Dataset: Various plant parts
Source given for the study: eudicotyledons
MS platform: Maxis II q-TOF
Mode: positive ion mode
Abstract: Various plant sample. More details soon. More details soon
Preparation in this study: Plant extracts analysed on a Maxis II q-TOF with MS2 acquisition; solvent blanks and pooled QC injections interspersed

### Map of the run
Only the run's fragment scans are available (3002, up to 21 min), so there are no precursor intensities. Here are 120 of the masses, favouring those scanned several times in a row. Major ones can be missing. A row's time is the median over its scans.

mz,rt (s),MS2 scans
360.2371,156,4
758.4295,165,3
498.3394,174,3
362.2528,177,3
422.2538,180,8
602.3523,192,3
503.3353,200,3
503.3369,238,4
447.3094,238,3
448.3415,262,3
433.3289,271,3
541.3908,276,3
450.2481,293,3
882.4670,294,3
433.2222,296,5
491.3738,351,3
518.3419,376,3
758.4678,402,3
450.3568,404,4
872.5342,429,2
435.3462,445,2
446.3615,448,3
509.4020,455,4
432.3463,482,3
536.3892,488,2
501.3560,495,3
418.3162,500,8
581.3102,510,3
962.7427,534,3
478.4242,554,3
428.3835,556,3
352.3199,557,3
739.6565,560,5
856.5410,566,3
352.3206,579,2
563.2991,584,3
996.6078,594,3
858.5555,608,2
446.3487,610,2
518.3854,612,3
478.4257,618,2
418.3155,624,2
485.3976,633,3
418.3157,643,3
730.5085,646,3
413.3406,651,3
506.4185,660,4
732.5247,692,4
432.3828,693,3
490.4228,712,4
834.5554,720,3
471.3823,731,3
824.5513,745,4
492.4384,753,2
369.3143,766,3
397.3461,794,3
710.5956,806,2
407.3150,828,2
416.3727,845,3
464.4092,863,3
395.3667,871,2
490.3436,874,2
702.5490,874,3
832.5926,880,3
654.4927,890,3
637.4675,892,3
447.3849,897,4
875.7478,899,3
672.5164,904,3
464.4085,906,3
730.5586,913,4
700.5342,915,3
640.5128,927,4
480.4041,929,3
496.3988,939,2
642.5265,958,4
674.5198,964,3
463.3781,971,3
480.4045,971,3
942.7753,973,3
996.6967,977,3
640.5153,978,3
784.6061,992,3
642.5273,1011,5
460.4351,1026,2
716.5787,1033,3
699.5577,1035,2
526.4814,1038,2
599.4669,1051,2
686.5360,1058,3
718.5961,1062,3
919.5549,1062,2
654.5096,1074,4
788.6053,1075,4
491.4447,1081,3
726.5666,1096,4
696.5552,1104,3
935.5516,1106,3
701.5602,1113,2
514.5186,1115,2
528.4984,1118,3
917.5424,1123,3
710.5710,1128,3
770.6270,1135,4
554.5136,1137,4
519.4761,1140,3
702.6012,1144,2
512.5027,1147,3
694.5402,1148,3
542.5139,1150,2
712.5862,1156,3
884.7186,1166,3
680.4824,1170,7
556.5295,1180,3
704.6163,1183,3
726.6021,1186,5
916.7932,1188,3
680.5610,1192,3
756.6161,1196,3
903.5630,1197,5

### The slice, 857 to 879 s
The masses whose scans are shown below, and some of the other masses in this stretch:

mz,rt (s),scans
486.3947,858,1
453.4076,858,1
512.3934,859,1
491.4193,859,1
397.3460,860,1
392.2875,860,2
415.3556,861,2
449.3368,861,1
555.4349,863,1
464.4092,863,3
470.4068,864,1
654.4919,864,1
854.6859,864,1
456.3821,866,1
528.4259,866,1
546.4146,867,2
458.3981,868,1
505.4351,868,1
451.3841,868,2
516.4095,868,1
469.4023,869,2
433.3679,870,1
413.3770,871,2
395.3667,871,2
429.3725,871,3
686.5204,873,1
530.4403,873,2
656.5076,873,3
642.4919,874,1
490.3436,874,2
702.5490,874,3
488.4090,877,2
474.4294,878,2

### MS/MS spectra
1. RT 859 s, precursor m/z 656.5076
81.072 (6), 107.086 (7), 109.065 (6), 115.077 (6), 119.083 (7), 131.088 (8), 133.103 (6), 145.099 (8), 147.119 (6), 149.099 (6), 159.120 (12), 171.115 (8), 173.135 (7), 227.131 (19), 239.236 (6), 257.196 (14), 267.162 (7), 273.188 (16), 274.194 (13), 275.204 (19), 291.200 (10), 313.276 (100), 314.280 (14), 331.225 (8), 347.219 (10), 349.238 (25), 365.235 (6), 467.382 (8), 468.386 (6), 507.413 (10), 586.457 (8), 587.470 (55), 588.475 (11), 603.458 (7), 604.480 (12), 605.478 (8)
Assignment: Ion formula probably C37H70NO8+. This scan alone may not settle the call. (p = 0.70).
Fragment ions:
107.086 = C8H11+
109.065 = C7H9O+
145.099 = C11H13+
171.115 = C13H15+
239.236 = C16H31O+
273.188 = C18H25O2+
331.225 = C21H31O3+
347.219 = C21H31O4+
349.238 = C21H33O4+
603.458 = C37H63O6+ loss of 2 H2O + NH3
604.480 = C33H66NO8+ loss of C4H4

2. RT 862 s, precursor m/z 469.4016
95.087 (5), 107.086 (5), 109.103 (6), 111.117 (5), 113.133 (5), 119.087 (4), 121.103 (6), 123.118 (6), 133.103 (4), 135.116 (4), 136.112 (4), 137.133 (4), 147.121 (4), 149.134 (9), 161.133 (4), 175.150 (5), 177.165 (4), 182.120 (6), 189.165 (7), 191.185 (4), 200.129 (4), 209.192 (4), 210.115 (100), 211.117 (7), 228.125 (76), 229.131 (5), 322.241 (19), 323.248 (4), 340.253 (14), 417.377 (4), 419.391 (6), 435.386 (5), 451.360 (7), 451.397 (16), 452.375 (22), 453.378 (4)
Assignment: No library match. No confident formula. Mass differences fit NH3 to 452.375. By mass alone: 109.103 C8H13+, 107.086 C8H11+, 95.087 C7H11+.

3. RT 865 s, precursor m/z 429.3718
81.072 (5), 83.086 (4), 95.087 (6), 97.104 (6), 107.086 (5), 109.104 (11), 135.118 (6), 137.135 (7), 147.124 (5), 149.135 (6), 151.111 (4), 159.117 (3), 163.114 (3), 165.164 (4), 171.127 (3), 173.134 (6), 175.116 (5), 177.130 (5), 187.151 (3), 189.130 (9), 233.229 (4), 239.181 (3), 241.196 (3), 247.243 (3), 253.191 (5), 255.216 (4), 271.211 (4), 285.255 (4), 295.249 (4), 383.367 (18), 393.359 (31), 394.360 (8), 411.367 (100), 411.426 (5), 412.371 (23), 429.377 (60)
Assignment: Ion formula probably C29H49O2+.

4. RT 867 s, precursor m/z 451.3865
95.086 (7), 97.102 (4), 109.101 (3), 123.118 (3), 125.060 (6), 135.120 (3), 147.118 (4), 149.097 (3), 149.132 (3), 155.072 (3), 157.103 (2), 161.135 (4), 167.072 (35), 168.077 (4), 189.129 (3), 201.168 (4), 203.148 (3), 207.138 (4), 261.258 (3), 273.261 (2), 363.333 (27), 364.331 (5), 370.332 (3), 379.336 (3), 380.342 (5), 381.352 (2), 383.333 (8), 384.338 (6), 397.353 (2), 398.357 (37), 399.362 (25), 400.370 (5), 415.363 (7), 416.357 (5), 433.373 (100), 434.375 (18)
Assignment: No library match. No confident formula. Mass differences fit H2O to 433.373. By mass alone: 95.086 C7H11+.

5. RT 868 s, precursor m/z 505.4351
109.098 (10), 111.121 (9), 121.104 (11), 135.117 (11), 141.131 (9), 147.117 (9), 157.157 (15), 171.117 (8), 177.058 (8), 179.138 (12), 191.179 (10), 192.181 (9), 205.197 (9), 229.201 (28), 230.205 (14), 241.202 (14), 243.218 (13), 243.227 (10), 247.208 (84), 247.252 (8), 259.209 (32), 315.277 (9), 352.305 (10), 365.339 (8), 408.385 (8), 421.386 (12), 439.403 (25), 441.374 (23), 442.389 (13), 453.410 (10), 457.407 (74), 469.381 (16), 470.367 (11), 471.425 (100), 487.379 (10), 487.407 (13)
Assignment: The ion is C31H57N2O3+. Another ion of the same compound would help confirm this.

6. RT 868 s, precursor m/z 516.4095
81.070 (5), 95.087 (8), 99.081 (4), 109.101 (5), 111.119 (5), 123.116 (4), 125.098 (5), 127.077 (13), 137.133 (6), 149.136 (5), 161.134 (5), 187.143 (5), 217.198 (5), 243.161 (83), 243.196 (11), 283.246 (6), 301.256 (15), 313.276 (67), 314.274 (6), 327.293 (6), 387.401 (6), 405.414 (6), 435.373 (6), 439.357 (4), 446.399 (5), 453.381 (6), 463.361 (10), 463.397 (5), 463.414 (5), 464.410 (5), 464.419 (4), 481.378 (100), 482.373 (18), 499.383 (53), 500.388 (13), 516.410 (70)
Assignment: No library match. No confident formula. Mass differences fit NH3 to 499.383. By mass alone: 137.133 C10H17+, 95.087 C7H11+.

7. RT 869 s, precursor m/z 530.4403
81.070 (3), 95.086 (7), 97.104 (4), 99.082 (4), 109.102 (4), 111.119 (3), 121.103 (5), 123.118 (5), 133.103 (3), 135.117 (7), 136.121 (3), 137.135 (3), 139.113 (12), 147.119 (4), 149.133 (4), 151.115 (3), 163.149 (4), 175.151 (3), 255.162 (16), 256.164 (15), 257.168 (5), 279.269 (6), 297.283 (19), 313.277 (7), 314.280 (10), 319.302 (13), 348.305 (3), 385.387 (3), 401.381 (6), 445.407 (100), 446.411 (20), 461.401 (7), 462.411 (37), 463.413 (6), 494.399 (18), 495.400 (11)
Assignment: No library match. Tentative formulas, best first: C30H60NO6+, score 0.62. Under C30H60NO6+: peaks explained: 495.400 C30H55O5+, 462.411 C26H56NO5+, 401.381 C28H49O+, 313.277 C19H37O3+, 279.269 C19H35O+, 139.113 C9H15O+, 109.102 C8H13+, 99.082 C6H11O+, 95.086 C7H11+. Mass differences fit H2O + NH3 to 495.400.

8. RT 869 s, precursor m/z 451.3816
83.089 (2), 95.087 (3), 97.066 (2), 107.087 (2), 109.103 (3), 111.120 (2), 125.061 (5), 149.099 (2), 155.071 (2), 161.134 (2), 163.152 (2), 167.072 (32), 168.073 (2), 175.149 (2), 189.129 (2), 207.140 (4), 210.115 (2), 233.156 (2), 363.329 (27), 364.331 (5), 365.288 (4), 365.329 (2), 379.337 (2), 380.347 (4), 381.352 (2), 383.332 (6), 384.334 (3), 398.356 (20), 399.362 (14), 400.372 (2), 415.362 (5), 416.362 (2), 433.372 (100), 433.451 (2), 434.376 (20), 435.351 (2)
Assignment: Ion formula probably C28H51O4+. This scan alone may not settle the call. (p = 0.76).
Fragment ions:
363.329 = C24H43O2+ loss of C4H8O2
383.332 = C27H43O+
433.372 = C28H49O3+ loss of H2O

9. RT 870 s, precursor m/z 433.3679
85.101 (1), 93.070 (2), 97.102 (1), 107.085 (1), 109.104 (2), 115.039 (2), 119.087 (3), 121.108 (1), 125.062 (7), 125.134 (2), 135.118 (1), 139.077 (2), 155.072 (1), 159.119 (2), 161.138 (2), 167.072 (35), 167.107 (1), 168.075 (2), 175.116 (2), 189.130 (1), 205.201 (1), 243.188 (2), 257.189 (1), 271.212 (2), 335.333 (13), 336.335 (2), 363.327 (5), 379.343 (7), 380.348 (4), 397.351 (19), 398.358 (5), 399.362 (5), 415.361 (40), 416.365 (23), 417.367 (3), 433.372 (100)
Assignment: Ion formula probably C28H49O3+. This scan alone may not settle the call. (p = 0.72).
Fragment ions:
115.039 = C5H7O3+
119.087 = C9H11+
139.077 = C8H11O2+
167.072 = C9H11O3+
335.333 = C23H43O+ loss of C5H6O2
363.327 = C24H43O2+ loss of C4H6O
415.361 = C28H47O2+ loss of H2O
433.372 = C28H49O3+ precursor

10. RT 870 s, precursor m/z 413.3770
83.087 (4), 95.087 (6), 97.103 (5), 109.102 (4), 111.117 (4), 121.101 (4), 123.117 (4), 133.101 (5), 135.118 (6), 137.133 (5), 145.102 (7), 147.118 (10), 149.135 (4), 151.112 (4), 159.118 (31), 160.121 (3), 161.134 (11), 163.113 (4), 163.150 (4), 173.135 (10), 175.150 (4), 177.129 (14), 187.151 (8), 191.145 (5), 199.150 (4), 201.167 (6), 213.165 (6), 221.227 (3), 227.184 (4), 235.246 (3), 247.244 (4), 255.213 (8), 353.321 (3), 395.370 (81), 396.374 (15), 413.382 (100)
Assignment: The ion is C29H49O+. (p = 0.99). Likely class: Steroids and steroid derivatives.
Fragment ions:
83.087 = C6H11+
95.087 = C7H11+
109.102 = C8H13+
111.117 = C8H15+
137.133 = C10H17+
145.102 = C11H13+
151.112 = C10H15O+
163.113 = C11H15O+
177.129 = C12H17O+
199.150 = C15H19+
213.165 = C16H21+
221.227 = C16H29+
247.244 = C18H31+
353.321 = C26H41+ loss of C3H8O
395.370 = C29H47+ loss of H2O

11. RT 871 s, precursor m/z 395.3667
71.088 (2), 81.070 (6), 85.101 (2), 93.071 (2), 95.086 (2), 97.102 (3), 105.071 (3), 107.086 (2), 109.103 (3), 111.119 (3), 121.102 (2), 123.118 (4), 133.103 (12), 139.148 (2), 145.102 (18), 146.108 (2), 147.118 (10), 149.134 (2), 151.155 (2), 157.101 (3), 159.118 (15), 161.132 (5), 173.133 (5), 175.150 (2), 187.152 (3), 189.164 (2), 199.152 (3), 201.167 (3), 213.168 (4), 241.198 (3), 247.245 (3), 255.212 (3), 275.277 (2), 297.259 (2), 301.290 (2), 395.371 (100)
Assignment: Ion formula probably C29H47+. (p = 0.88). Likely class: Steroids and steroid derivatives.
Ranked candidates:
19% Ikshusterol, CCC(CCC(C)C1CCC2C3C(O)C=C4CC(O)CCC4(C)C3CCC12C)C(C)C as [M+H-2H2O]+
4% Stigmast-4-ene-3,6-diol, CCC(CCC(C)C1CCC2C3CC(O)C4=CC(O)CCC4(C)C3CCC12C)C(C)C as [M+H-2H2O]+
4% CCC(CCC(C)C1CCC2C3C=CC4=CC=CCC4(C)C3CCC12C)C(C)C as [M+H]+
73% not listed
Fragment ions:
81.070 = C6H9+
85.101 = C6H13+
93.071 = C7H9+
95.086 = C7H11+
97.102 = C7H13+
105.071 = C8H9+
107.086 = C8H11+
139.148 = C10H19+
145.102 = C11H13+
157.101 = C12H13+
173.133 = C13H17+
189.164 = C14H21+
255.212 = C19H27+
297.259 = C22H33+ loss of C7H14
301.290 = C22H37+ loss of C7H10
395.371 = C29H47+ precursor

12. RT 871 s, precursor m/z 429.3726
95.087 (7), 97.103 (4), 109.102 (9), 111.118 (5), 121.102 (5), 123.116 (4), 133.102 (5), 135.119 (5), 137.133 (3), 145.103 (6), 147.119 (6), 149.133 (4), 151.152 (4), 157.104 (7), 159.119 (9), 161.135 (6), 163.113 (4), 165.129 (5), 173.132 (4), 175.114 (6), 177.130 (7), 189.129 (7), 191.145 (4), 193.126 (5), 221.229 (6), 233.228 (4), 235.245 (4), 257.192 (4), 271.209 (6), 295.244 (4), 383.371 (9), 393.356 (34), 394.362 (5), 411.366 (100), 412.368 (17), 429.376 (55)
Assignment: Ion formula probably C29H49O2+. Another ion of the same compound would help confirm this.

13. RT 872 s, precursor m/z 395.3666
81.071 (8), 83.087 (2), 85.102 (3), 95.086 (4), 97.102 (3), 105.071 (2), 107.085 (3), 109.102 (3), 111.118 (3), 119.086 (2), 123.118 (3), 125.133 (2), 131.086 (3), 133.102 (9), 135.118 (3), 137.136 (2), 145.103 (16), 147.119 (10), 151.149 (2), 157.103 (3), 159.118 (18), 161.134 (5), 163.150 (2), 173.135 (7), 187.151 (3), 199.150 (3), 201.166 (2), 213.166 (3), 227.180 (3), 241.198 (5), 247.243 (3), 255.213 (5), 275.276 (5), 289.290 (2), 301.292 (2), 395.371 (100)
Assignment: Ion formula probably C29H47+. (p = 0.88). Likely class: Steroids and steroid derivatives.
Ranked candidates:
19% Ikshusterol, CCC(CCC(C)C1CCC2C3C(O)C=C4CC(O)CCC4(C)C3CCC12C)C(C)C as [M+H-2H2O]+
4% Stigmast-4-ene-3,6-diol, CCC(CCC(C)C1CCC2C3CC(O)C4=CC(O)CCC4(C)C3CCC12C)C(C)C as [M+H-2H2O]+
4% CCC(CCC(C)C1CCC2C3C=CC4=CC=CCC4(C)C3CCC12C)C(C)C as [M+H]+
73% not listed
Fragment ions:
81.071 = C6H9+
83.087 = C6H11+
85.102 = C6H13+
95.086 = C7H11+
97.102 = C7H13+
105.071 = C8H9+
107.085 = C8H11+
109.102 = C8H13+
111.118 = C8H15+
119.086 = C9H11+
125.133 = C9H17+
131.086 = C10H11+
151.149 = C11H19+
227.180 = C17H23+
247.243 = C18H31+
255.213 = C19H27+
289.290 = C21H37+

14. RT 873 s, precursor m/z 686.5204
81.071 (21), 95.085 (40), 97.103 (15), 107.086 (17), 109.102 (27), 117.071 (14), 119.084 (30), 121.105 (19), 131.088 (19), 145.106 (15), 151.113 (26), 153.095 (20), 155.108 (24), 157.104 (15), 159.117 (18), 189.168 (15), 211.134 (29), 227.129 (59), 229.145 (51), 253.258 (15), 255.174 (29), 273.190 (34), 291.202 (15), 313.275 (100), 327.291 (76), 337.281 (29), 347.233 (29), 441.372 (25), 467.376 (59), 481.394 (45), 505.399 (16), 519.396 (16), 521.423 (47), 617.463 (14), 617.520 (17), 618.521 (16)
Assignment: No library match. No confident formula. By mass alone: 155.108 C9H15O2+, 109.102 C8H13+, 107.086 C8H11+, 97.103 C7H13+, 81.071 C6H9+.

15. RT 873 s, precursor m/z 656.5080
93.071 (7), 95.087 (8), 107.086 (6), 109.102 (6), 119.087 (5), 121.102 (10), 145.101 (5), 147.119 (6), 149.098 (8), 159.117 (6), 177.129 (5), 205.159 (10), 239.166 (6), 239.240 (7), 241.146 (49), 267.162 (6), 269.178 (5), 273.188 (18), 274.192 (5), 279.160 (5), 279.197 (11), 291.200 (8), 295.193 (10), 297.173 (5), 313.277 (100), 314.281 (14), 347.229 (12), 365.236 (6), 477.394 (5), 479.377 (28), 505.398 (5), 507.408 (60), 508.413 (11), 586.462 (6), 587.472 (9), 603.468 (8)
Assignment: The ion is C37H70NO8+. (p = 0.99).
Fragment ions:
93.071 = C7H9+
95.087 = C7H11+
107.086 = C8H11+
109.102 = C8H13+
119.087 = C9H11+
145.101 = C11H13+
205.159 = C14H21O+
279.160 = C16H23O4+
477.394 = C30H53O4+
479.377 = C29H51O5+
507.408 = C31H55O5+
586.462 = C33H64NO7+ loss of C4H6O

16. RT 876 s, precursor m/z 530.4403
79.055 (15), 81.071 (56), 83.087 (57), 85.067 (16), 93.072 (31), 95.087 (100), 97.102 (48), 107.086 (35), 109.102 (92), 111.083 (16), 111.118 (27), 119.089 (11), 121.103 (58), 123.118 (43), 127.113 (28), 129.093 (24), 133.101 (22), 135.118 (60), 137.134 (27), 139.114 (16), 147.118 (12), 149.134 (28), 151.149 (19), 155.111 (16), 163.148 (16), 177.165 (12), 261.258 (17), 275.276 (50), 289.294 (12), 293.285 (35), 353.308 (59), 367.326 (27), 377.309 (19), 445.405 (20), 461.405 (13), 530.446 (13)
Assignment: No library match. No confident formula. By mass alone: 151.149 C11H19+, 137.134 C10H17+, 129.093 C7H13O2+, 127.113 C8H15O+, 111.118 C8H15+, 109.102 C8H13+, 107.086 C8H11+, 97.102 C7H13+, 95.087 C7H11+, 83.087 C6H11+, 81.071 C6H9+.

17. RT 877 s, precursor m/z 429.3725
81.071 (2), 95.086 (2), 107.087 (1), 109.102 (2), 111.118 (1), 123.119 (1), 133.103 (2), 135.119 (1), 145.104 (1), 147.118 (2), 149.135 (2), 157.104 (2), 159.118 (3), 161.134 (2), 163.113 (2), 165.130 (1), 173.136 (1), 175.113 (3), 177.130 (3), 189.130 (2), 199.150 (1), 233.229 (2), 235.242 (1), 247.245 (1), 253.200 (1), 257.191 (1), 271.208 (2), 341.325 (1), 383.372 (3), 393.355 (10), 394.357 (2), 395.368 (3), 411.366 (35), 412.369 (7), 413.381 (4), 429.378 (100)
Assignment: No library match. No confident formula. By mass alone: 109.102 C8H13+, 95.086 C7H11+, 81.071 C6H9+.

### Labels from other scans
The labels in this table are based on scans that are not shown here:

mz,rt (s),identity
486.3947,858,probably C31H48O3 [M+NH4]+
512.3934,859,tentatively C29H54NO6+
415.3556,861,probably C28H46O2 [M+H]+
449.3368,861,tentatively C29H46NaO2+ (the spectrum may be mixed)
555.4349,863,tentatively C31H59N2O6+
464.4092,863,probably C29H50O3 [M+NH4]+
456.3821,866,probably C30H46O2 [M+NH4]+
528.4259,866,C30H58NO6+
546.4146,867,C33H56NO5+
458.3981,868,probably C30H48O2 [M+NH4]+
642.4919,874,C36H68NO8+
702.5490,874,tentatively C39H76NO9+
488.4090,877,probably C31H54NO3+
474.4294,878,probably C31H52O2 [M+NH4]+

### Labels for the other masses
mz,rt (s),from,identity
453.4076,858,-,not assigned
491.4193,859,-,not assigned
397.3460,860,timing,probably [M+H-H2O]+ of the molecule that gives 415.3556 (C28H46O2)
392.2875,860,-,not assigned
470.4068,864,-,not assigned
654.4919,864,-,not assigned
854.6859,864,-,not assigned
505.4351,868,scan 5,probably C31H57N2O3+
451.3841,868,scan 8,tentatively C28H51O4+
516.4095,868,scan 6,not assigned
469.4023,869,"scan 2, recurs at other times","not assigned (perhaps background, or a peak's tail)"
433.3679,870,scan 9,tentatively C28H49O3+
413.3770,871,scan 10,C29H49O+
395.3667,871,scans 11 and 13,tentatively C29H47+
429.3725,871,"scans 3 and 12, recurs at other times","tentatively C29H49O2+ (perhaps background, or a peak's tail)"
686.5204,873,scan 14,not assigned
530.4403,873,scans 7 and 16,not assigned
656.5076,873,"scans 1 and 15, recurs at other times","tentatively C37H70NO8+ (perhaps background, or a peak's tail)"
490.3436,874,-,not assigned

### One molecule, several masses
- At 861 s, 2 masses probably come from one molecule, C28H46O2: 415.3556 [M+H]+ and 397.3460 [M+H-H2O]+.